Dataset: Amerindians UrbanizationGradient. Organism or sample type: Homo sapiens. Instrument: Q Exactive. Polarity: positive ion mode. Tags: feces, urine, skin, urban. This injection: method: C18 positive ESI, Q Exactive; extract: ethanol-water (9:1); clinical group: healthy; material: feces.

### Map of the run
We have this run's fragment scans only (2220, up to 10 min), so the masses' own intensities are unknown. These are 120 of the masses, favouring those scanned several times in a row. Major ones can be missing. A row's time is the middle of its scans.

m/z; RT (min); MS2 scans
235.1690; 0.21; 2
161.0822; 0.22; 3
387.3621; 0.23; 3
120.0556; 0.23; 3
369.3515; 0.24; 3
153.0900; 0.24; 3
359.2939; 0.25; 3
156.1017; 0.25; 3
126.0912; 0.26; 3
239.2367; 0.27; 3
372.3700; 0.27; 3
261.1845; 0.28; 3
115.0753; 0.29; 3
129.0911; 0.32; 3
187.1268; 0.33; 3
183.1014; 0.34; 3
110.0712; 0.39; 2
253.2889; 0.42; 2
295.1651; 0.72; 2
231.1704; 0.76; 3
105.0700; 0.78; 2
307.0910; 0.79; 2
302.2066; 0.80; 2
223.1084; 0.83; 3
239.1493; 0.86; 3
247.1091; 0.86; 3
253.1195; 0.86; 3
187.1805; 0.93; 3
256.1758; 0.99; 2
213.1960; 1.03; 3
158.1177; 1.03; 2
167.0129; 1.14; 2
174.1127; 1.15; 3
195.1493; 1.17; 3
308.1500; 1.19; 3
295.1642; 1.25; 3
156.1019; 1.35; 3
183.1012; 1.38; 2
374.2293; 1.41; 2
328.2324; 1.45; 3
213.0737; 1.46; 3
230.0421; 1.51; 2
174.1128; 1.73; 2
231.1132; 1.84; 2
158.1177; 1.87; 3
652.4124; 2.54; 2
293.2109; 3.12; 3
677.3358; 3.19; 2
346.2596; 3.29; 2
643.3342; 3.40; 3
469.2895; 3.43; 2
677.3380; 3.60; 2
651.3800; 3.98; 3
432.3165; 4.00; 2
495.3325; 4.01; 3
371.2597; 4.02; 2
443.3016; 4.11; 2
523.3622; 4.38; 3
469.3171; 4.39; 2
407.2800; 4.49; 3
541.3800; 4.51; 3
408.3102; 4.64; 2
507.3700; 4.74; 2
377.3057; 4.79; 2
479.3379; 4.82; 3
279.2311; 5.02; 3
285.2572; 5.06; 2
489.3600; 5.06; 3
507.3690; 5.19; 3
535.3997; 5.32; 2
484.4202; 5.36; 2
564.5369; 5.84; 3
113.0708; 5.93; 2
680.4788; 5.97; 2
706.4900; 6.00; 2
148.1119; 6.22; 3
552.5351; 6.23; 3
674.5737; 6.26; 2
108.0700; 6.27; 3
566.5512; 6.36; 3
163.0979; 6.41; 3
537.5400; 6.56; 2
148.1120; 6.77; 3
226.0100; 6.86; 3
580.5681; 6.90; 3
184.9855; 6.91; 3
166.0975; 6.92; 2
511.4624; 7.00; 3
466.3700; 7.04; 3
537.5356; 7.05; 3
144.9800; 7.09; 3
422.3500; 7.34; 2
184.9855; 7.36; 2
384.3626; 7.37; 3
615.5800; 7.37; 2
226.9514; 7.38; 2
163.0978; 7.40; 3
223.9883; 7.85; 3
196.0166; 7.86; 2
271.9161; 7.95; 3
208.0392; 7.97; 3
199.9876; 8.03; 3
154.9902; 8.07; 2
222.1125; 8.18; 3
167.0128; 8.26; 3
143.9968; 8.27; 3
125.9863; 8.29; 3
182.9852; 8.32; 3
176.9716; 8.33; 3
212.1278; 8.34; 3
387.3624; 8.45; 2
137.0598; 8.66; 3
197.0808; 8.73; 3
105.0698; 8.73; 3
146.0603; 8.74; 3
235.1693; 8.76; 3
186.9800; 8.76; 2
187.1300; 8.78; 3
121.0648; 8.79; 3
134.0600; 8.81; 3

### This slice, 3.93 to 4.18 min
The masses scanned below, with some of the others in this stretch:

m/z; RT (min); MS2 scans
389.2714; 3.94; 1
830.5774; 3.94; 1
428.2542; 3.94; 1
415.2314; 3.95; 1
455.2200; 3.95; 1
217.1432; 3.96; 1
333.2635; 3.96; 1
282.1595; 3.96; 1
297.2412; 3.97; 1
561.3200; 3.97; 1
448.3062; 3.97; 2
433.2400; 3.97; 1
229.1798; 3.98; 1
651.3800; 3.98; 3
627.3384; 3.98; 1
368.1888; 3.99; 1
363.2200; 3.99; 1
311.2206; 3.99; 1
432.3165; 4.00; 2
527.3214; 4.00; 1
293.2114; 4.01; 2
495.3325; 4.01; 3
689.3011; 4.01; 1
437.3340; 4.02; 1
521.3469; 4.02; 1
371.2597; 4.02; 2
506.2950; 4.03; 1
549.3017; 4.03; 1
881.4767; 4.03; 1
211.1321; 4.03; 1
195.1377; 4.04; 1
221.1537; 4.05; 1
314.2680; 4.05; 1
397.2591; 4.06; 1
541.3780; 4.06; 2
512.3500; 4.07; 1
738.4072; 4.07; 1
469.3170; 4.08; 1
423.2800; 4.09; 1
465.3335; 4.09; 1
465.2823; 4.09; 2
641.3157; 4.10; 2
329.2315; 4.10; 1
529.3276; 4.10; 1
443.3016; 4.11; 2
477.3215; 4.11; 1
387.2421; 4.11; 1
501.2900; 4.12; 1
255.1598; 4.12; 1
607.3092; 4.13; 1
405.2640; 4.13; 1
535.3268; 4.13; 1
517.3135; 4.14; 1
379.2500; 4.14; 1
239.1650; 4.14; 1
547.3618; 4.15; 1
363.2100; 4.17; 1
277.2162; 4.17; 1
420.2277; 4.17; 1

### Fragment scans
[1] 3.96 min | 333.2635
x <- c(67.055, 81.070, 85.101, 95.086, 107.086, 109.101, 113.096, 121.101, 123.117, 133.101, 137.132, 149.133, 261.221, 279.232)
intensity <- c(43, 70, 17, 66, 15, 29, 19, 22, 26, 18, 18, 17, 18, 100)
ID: Likely formula C18H36O5 ([M+H]+, ion C18H37O5+). Confidence 0.99.
Structure candidates for C18H36O5 [M+H]+, most likely first:
CCCCCC(O)C(O)CC(O)CCCCCCCCC(=O)O (in silico) 5%
9,10,13-trihydroxystearic acid, CCCCCC(O)CCC(O)C(O)CCCCCCCC(=O)O 4%
9,12,13-trihydroxyoctadecanoic acid, CCCCCC(O)C(O)CCC(O)CCCCCCCC(=O)O (in silico) 3%
none of these 88%
Annotated peaks:
67.055 C5H7+
81.070 C6H9+
85.101 C6H13+
95.086 C7H11+
107.086 C8H11+
109.101 C8H13+
113.096 C7H13O+
123.117 C9H15+
133.101 C10H13+
137.132 C10H17+
149.133 C11H17+
261.221 C18H29O+
279.232 C18H31O2+ (3 H2O lost)

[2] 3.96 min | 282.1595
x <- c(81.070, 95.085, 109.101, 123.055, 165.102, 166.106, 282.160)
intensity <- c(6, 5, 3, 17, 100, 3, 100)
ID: Likely formula C17H19N3O ([M+H]+, ion C17H20N3O+). Confidence 0.74.
Structure candidates for C17H19N3O [M+H]+, most likely first:
6-(1H-indol-3-ylmethyl)-3-(2-methylpropyl)-1H-pyrazin-2-one, CC(C)Cc1ncc(Cc2c[nH]c3ccccc23)[nH]c1=O 44%
3-butan-2-yl-6-(1H-indol-3-ylmethyl)-1H-pyrazin-2-one, CCC(C)c1ncc(Cc2c[nH]c3ccccc23)[nH]c1=O 8%
none of these 48%
Annotated peaks:
81.070 C6H9+
95.085 C7H11+
123.055 C6H7N2O+
165.102 C9H13N2O+
282.160 precursor

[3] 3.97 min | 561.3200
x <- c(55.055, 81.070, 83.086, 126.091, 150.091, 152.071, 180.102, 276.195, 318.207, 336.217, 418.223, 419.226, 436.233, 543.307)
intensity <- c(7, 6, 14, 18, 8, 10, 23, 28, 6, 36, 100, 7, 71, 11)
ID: Formula candidates: C30H45N2O8+ 0.21. Small ions: 83.086 C6H11+, 81.070 C6H9+, 55.055 C4H7+.

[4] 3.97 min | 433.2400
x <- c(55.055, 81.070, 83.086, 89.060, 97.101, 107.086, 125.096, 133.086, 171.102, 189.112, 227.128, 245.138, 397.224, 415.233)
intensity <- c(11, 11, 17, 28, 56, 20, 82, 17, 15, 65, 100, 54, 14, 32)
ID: Ion formula probably C21H37O9+.
Annotated peaks:
55.055 C4H7+
81.070 C6H9+
83.086 C6H11+
89.060 C4H9O2+
97.101 C7H13+
107.086 C8H11+
125.096 C8H13O+
133.086 C6H13O3+
171.102 C9H15O3+
189.112 C9H17O4+
227.128 C12H19O4+
245.138 C12H21O5+
397.224 C21H33O7+ (2 H2O lost)
415.233 C21H35O8+ (H2O lost)

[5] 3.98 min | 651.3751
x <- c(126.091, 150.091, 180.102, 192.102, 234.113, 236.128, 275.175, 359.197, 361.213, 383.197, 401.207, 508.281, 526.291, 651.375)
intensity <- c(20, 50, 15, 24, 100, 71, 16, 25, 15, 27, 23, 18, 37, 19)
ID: Ion formula probably C33H56NaO11+. A better scan would help confirm this. Some main peaks are unassigned, so the spectrum may be mixed.

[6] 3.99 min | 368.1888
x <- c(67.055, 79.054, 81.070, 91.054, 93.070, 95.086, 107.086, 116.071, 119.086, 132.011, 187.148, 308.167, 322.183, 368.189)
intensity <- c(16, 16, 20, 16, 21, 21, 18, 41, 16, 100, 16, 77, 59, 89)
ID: Likely formula C19H29NO4S ([M+H]+, ion C19H30NO4S+). Confidence 0.91.
Annotated peaks:
67.055 C5H7+
79.054 C6H7+
81.070 C6H9+
91.054 C7H7+
93.070 C7H9+
95.086 C7H11+
107.086 C8H11+
116.071 C5H10NO2+
119.086 C9H11+
132.011 C4H6NO2S+
187.148 C14H19+
308.167 C17H26NO2S+ (C2H4O2 lost)
322.183 C18H28NO2S+ (CH2O2 lost)
368.189 precursor

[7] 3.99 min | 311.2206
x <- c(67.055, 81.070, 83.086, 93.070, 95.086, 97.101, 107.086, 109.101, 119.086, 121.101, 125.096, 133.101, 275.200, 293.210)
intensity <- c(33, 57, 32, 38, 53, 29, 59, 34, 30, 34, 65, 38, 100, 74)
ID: Composition C18H31O4+; not identified further. Confidence 1.00.
Annotated peaks:
67.055 C5H7+
81.070 C6H9+
83.086 C6H11+
93.070 C7H9+
95.086 C7H11+
97.101 C7H13+
107.086 C8H11+
109.101 C8H13+
119.086 C9H11+
125.096 C8H13O+
133.101 C10H13+
275.200 C18H27O2+ (2 H2O lost)
293.210 C18H29O3+ (H2O lost)

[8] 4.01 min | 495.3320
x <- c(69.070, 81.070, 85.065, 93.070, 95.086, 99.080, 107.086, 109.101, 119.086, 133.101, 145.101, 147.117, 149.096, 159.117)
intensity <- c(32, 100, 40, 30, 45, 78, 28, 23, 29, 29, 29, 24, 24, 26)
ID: Composition C28H47O7+; not identified further. Confidence 0.99.
Structure candidates for C28H46O7 [M+H]+, most likely first:
Pladienolide A, CCC(O)C(C)C1OC1CC(C)C=CC=C(C)C1OC(=O)CC(O)CCC(C)(O)C(O)C=CC1C 10%
CCC(O)C(C)C1OC1CC(C)C=CC=CC1OC(=O)C(C)C(O)CCC(C)(O)C(O)C=CC1C 7%
CCC(O)C(C)C1OC1CC(C)(O)C=CC=C(C)C1OC(=O)CC(O)CCC(C)(O)CC=CC1C 4%
CCC(O)C(C)C1OC1CC(C)C=CC=C(C)C1OC(=O)CC(O)CCC(C)(O)CCC(=O)C1C 3%
none of these 76%
Annotated peaks:
69.070 C5H9+
81.070 C6H9+
85.065 C5H9O+
93.070 C7H9+
95.086 C7H11+
99.080 C6H11O+
107.086 C8H11+
109.101 C8H13+
119.086 C9H11+
133.101 C10H13+
145.101 C11H13+
147.117 C11H15+
149.096 C10H13O+
159.117 C12H15+

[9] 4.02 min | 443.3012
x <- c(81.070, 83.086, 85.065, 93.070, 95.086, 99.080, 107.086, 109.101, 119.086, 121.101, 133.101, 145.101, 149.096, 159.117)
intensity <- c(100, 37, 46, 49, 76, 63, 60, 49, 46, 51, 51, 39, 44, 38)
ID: Formula only (level 4): C24H42O7, [M+H]+.
Annotated peaks:
81.070 C6H9+
83.086 C6H11+
85.065 C5H9O+
93.070 C7H9+
95.086 C7H11+
99.080 C6H11O+
107.086 C8H11+
109.101 C8H13+
119.086 C9H11+
133.101 C10H13+
145.101 C11H13+
149.096 C10H13O+
159.117 C12H15+

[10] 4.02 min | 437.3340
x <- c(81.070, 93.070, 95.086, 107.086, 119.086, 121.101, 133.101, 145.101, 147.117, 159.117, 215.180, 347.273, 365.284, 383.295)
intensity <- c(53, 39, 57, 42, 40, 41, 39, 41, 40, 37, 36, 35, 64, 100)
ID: Small ions: 159.117 C12H15+, 147.117 C11H15+, 145.101 C11H13+, 133.101 C10H13+, 119.086 C9H11+, 107.086 C8H11+, 95.086 C7H11+, 93.070 C7H9+, 81.070 C6H9+.

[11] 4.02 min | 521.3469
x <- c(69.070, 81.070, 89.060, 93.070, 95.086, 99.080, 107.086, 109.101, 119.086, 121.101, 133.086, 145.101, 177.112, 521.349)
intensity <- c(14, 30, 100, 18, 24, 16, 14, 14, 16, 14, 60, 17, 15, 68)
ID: Composition C30H49O7+; not identified further. Another ion of the same compound would help confirm this. Confidence 0.92.
Annotated peaks:
69.070 C5H9+
81.070 C6H9+
93.070 C7H9+
95.086 C7H11+
99.080 C6H11O+
107.086 C8H11+
109.101 C8H13+
119.086 C9H11+
145.101 C11H13+
521.349 precursor

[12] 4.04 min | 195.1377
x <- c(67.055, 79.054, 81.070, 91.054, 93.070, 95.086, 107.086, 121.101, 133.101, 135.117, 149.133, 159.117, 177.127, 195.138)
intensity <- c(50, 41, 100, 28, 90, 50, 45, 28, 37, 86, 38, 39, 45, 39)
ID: Composition C12H19O2+; not identified further. Confidence 1.00.
Annotated peaks:
67.055 C5H7+
79.054 C6H7+
81.070 C6H9+
91.054 C7H7+
93.070 C7H9+
95.086 C7H11+
107.086 C8H11+ (C4H8O2 lost)
133.101 C10H13+ (C2H6O2 lost)
135.117 C10H15+ (C2H4O2 lost)
149.133 C11H17+ (CH2O2 lost)
159.117 C12H15+ (2 H2O lost)
177.127 C12H17O+ (H2O lost)
195.138 precursor

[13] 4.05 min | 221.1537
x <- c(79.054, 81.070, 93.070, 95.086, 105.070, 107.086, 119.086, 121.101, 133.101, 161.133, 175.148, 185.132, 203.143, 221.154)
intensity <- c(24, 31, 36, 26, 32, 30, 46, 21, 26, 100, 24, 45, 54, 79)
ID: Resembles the [M+H-H2O]+ spectrum of Walleminone (C=C1CC(O)C(O)C(C)C(=O)CC2C1CC2(C)C, m/z 235.1693); the precursor differs by -CH2. (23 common, 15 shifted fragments) That gives C14H21O2+. Treat the relationship as a lead only.
Annotated peaks:
79.054 C6H7+
81.070 C6H9+
93.070 C7H9+
95.086 C7H11+
105.070 C8H9+
107.086 C8H11+
119.086 C9H11+
133.101 C10H13+ (C4H8O2 lost)
161.133 C12H17+ (C2H4O2 lost)
175.148 C13H19+ (CH2O2 lost)
185.132 C14H17+ (2 H2O lost)
203.143 C14H19O+ (H2O lost)
221.154 precursor

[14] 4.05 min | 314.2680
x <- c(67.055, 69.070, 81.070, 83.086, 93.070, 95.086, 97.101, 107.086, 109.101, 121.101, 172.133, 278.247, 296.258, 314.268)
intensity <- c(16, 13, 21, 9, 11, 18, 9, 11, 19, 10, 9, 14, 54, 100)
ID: Composition C18H36NO3+; not identified further. Confidence 0.99.
Annotated peaks:
67.055 C5H7+
69.070 C5H9+
81.070 C6H9+
83.086 C6H11+
93.070 C7H9+
95.086 C7H11+
97.101 C7H13+
107.086 C8H11+
109.101 C8H13+
172.133 C9H18NO2+
278.247 C18H32NO+ (2 H2O lost)
296.258 C18H34NO2+ (H2O lost)
314.268 precursor

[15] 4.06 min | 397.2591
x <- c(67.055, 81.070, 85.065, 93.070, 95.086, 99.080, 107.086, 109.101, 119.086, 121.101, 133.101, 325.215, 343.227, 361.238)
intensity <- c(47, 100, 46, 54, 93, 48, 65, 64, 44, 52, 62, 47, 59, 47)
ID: Likely formula C22H36O6 ([M+H]+, ion C22H37O6+). Confidence 0.70.
Annotated peaks:
67.055 C5H7+
81.070 C6H9+
85.065 C5H9O+
93.070 C7H9+
95.086 C7H11+
99.080 C6H11O+
107.086 C8H11+
109.101 C8H13+
119.086 C9H11+
133.101 C10H13+
325.215 C22H29O2+
343.227 C22H31O3+ (3 H2O lost)
361.238 C22H33O4+ (2 H2O lost)

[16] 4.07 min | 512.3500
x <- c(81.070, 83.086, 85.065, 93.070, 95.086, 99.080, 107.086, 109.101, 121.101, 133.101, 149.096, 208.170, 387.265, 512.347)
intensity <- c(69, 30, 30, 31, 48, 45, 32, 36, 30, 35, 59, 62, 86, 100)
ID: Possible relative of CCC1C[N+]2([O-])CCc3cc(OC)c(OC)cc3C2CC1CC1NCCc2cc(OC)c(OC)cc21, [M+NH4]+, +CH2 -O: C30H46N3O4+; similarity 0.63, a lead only. Formula candidates: C28H51NO5P+ 0.22. Small ions: 133.101 C10H13+, 109.101 C8H13+, 107.086 C8H11+, 95.086 C7H11+, 93.070 C7H9+, 83.086 C6H11+, 81.070 C6H9+.

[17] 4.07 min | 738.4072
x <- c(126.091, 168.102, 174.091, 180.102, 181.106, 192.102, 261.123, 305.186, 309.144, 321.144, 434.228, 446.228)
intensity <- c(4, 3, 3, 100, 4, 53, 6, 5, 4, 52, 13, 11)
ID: Ion formula probably C39H56N5O9+. Confidence 0.66.
Annotated peaks:
180.102 C10H14NO2+
192.102 C11H14NO2+
261.123 C14H17N2O3+
305.186 C17H25N2O3+
321.144 C16H21N2O5+
434.228 C22H32N3O6+
446.228 C23H32N3O6+

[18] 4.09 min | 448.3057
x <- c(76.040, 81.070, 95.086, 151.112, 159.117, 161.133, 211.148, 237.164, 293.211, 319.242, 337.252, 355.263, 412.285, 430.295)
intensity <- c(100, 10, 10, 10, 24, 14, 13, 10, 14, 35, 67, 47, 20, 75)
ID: Composition C26H42NO5+; not identified further. Confidence 0.98. Likely class: Steroids and steroid derivatives. A better scan would help confirm this.
Annotated peaks:
76.040 C2H6NO2+
81.070 C6H9+
95.086 C7H11+
151.112 C10H15O+
159.117 C12H15+
161.133 C12H17+
211.148 C16H19+
237.164 C18H21+
293.211 C18H29O3+
319.242 C24H31+
337.252 C24H33O+
355.263 C24H35O2+ (C2H7NO3 lost)
412.285 C26H38NO3+ (2 H2O lost)
430.295 C26H40NO4+ (H2O lost)

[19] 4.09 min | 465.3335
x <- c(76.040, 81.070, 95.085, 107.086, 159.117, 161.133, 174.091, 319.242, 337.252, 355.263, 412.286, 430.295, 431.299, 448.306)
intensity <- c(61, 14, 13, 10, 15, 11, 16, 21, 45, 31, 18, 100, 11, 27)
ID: Likely formula C26H41NO5 ([M+NH4]+, ion C26H45N2O5+). Confidence 0.98. Likely class: Steroids and steroid derivatives.
Structure candidates for C26H41NO5 [M+NH4]+, most likely first:
7-oxo-glycolithocholate, CC(CCC(=O)NCC(=O)O)C1CCC2C3C(=O)CC4CC(O)CCC4(C)C3CCC12C 47%
none of these 53%
Annotated peaks:
76.040 C2H6NO2+
81.070 C6H9+
95.085 C7H11+
107.086 C8H11+
159.117 C12H15+
161.133 C12H17+
174.091 C11H12NO+
319.242 C24H31+
337.252 C24H33O+
355.263 C24H35O2+
412.286 C26H38NO3+ (2 H2O + NH3 lost)
430.295 C26H40NO4+ (H2O + NH3 lost)
448.306 C26H42NO5+ (NH3 lost)

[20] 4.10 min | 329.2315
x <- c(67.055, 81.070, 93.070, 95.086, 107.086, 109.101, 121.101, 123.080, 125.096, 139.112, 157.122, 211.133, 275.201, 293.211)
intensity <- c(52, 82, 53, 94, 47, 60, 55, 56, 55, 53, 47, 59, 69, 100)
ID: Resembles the [M+H]+ spectrum of FA 18:2;O (m/z 297.2424); the precursor differs by +O2. (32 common, 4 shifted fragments) Likely C18H32O5, observed as [M+H]+. Treat the relationship as a lead only.
Annotated peaks:
67.055 C5H7+
81.070 C6H9+
93.070 C7H9+
95.086 C7H11+
107.086 C8H11+
109.101 C8H13+
125.096 C8H13O+
139.112 C9H15O+
275.201 C18H27O2+ (3 H2O lost)
293.211 C18H29O3+ (2 H2O lost)

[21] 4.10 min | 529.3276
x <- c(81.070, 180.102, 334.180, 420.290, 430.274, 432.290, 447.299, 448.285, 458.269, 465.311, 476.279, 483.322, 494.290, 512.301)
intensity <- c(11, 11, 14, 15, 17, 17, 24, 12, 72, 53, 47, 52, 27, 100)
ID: Formula candidates: C30H45N2O6+ 0.81; C28H46N2NaO6+ 0.12. If C30H45N2O6+: fragment formulas: 512.301 C30H42NO6+, 494.290 C30H40NO5+, 483.322 C29H43N2O4+, 476.279 C30H38NO4+, 465.311 C29H41N2O3+, 458.269 C30H36NO3+, 448.285 C29H38NO3+, 447.299 C29H39N2O2+, 432.290 C29H38NO2+, 430.274 C29H36NO2+, 420.290 C28H38NO2+, 180.102 C10H14NO2+, 81.070 C6H9+. Losses from the precursor: NH3 to 512.301, H2O + NH3 to 494.290, CH2O2 to 483.322, CH2O2 + H2O to 465.311.

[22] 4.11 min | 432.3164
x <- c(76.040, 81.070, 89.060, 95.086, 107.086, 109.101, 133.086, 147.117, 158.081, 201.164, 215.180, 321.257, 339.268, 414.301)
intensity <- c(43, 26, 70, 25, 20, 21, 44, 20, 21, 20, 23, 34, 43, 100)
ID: Small ions: 147.117 C11H15+, 109.101 C8H13+, 107.086 C8H11+, 95.086 C7H11+, 89.060 C4H9O2+, 81.070 C6H9+, 76.040 C2H6NO2+.

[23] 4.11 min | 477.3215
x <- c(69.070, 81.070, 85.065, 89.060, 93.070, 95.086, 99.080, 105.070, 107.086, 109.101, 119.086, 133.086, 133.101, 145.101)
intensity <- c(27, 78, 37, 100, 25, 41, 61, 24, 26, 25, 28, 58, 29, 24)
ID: Composition C28H45O6+; not identified further. Confidence 1.00.
Annotated peaks:
69.070 C5H9+
81.070 C6H9+
85.065 C5H9O+
93.070 C7H9+
95.086 C7H11+
99.080 C6H11O+
105.070 C8H9+
107.086 C8H11+
109.101 C8H13+
119.086 C9H11+
133.101 C10H13+
145.101 C11H13+

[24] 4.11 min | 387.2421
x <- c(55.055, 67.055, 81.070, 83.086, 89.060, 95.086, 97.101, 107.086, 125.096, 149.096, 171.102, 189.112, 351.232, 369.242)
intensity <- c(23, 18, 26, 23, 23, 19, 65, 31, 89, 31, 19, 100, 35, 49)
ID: Small ions: 107.086 C8H11+, 97.101 C7H13+, 95.086 C7H11+, 89.060 C4H9O2+, 83.086 C6H11+, 81.070 C6H9+, 67.055 C5H7+, 55.055 C4H7+.

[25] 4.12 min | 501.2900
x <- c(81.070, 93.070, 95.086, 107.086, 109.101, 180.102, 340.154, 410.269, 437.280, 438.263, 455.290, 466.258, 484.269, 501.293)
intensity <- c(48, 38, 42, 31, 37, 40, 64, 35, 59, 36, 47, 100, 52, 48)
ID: Small ions: 109.101 C8H13+, 107.086 C8H11+, 95.086 C7H11+, 93.070 C7H9+, 81.070 C6H9+.

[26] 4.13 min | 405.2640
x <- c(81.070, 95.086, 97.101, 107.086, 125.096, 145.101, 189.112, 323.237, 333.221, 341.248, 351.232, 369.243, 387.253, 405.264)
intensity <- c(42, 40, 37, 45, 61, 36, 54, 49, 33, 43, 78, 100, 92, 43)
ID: Likely formula C24H36O5 ([M+H]+, ion C24H37O5+). Confidence 0.82. Likely class: Steroids and steroid derivatives.
Structure candidates for C24H36O5 [M+H]+, most likely first:
7beta-hydroxy-3,12-dioxo-5beta-cholan-24-oate, CC(CCC(=O)O)C1CCC2C3C(O)CC4CC(=O)CCC4(C)C3CC(=O)C12C 6%
3alpha-Hydroxy-1,7-dioxo-5beta-cholan-24-oic Acid, CC(CCC(=O)O)C1CCC2C3C(=O)CC4CC(O)CC(=O)C4(C)C3CCC12C 5%
CC(CCC(=O)O)C1CCC2C3C(=O)C(O)C4CC(=O)CCC4(C)C3CCC12C 4%
3alpha,11-Dihydroxy-12-oxo-5beta-chol-9(11)-en-24-oic Acid, CC(CCC(=O)O)C1CCC2C3CCC4CC(O)CCC4(C)C3=C(O)C(=O)C12C 3%
none of these 82%
Annotated peaks:
81.070 C6H9+
95.086 C7H11+
97.101 C7H13+
107.086 C8H11+
125.096 C8H13O+
145.101 C11H13+
189.112 C9H17O4+
323.237 C23H31O+
333.221 C24H29O+
341.248 C23H33O2+ (CH2O2 + H2O lost)
351.232 C24H31O2+ (3 H2O lost)
369.243 C24H33O3+ (2 H2O lost)
387.253 C24H35O4+ (H2O lost)
405.264 precursor

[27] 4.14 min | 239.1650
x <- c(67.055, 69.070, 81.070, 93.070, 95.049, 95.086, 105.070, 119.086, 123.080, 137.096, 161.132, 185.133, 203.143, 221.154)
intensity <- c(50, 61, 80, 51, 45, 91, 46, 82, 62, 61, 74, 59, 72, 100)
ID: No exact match. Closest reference: 1-methyl-4-(6-methylhept-5-en-2-yl)-2,3-dioxabicyclo[2.2.2]oct-5-ene, CC(C)=CCCC(C)C12C=CC(C)(CC1)OO2 ([M+H]+ 237.1849), shifted by +1.9793 (+O -CH2). 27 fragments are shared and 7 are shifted. Formula C14H22O3, [M+H]+. The link is tentative.
Annotated peaks:
67.055 C5H7+
69.070 C5H9+
81.070 C6H9+
93.070 C7H9+
95.049 C6H7O+
95.086 C7H11+
105.070 C8H9+
119.086 C9H11+
123.080 C8H11O+
137.096 C9H13O+
161.132 C12H17+ (C2H6O3 lost)
203.143 C14H19O+ (2 H2O lost)
221.154 C14H21O2+ (H2O lost)

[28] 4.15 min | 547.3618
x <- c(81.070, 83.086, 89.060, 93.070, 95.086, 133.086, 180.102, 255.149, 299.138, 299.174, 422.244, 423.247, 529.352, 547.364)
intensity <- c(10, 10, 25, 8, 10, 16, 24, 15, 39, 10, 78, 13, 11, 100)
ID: Losses from the precursor: H2O to 529.352. Small ions: 95.086 C7H11+, 93.070 C7H9+, 89.060 C4H9O2+, 83.086 C6H11+, 81.070 C6H9+.

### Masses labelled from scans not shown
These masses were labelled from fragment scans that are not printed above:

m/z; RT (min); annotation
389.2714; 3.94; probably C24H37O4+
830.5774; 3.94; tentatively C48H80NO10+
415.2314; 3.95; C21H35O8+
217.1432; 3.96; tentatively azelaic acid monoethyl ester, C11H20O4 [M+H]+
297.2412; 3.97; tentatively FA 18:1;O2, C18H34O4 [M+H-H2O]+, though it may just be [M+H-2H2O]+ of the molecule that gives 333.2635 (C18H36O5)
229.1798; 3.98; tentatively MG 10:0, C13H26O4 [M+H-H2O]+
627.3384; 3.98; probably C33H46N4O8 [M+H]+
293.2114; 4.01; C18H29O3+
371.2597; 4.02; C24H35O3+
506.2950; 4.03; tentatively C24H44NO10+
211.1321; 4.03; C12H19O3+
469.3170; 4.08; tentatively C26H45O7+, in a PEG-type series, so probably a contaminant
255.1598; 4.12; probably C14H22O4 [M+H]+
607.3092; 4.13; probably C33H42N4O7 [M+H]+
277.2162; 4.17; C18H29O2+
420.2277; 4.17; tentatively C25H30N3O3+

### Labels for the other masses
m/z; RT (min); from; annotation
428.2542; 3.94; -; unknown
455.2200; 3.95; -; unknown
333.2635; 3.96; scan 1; probably C18H36O5 [M+H]+
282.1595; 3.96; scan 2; probably C17H19N3O [M+H]+
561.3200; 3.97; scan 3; unknown
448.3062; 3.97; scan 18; probably C26H42NO5+
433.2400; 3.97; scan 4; tentatively C21H37O9+
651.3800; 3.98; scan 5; tentatively C33H56NaO11+ (the spectrum may be mixed)
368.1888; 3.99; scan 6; probably C19H29NO4S [M+H]+
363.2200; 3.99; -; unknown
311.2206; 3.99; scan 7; C18H31O4+
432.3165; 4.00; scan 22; unknown
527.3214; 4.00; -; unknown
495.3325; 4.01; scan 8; C28H47O7+
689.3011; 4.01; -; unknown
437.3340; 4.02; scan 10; unknown
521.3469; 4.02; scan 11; probably C30H49O7+
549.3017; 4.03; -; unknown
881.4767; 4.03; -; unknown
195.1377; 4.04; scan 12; C12H19O2+
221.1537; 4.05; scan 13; C14H21O2+
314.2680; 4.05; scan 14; C18H36NO3+
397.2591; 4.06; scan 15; probably C22H36O6 [M+H]+
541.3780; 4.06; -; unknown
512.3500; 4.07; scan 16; unknown
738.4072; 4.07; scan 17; tentatively C39H56N5O9+
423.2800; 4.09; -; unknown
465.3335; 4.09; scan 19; probably C26H41NO5 [M+NH4]+
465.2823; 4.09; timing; probably [M+Na]+ of the molecule that gives 443.3016 (C24H42O7)
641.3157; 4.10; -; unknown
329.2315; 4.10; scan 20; probably C18H32O5 [M+H]+
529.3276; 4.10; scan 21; unknown
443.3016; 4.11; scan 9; probably C24H42O7 [M+H]+
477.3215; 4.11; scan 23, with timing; probably [2M+H]+ of the molecule that gives 239.1650 (C14H22O3)
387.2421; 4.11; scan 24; unknown
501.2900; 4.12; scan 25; unknown
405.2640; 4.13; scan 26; probably C24H36O5 [M+H]+
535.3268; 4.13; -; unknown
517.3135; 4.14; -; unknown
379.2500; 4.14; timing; probably [M+H-H2O]+ of the molecule that gives 397.2591 (C22H36O6)
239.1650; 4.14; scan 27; probably C14H22O3 [M+H]+
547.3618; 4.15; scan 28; unknown
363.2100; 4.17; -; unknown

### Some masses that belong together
- At 4.06 min, 2 masses probably come from one molecule, C22H36O6: 397.2591 [M+H]+ and 379.2500 [M+H-H2O]+.
- At 4.11 min, 2 masses probably come from one molecule, C24H42O7: 443.3016 [M+H]+ and 465.2823 [M+Na]+.
- At 4.14 min, 2 masses probably come from one molecule, C14H22O3: 239.1650 [M+H]+ and 477.3215 [2M+H]+.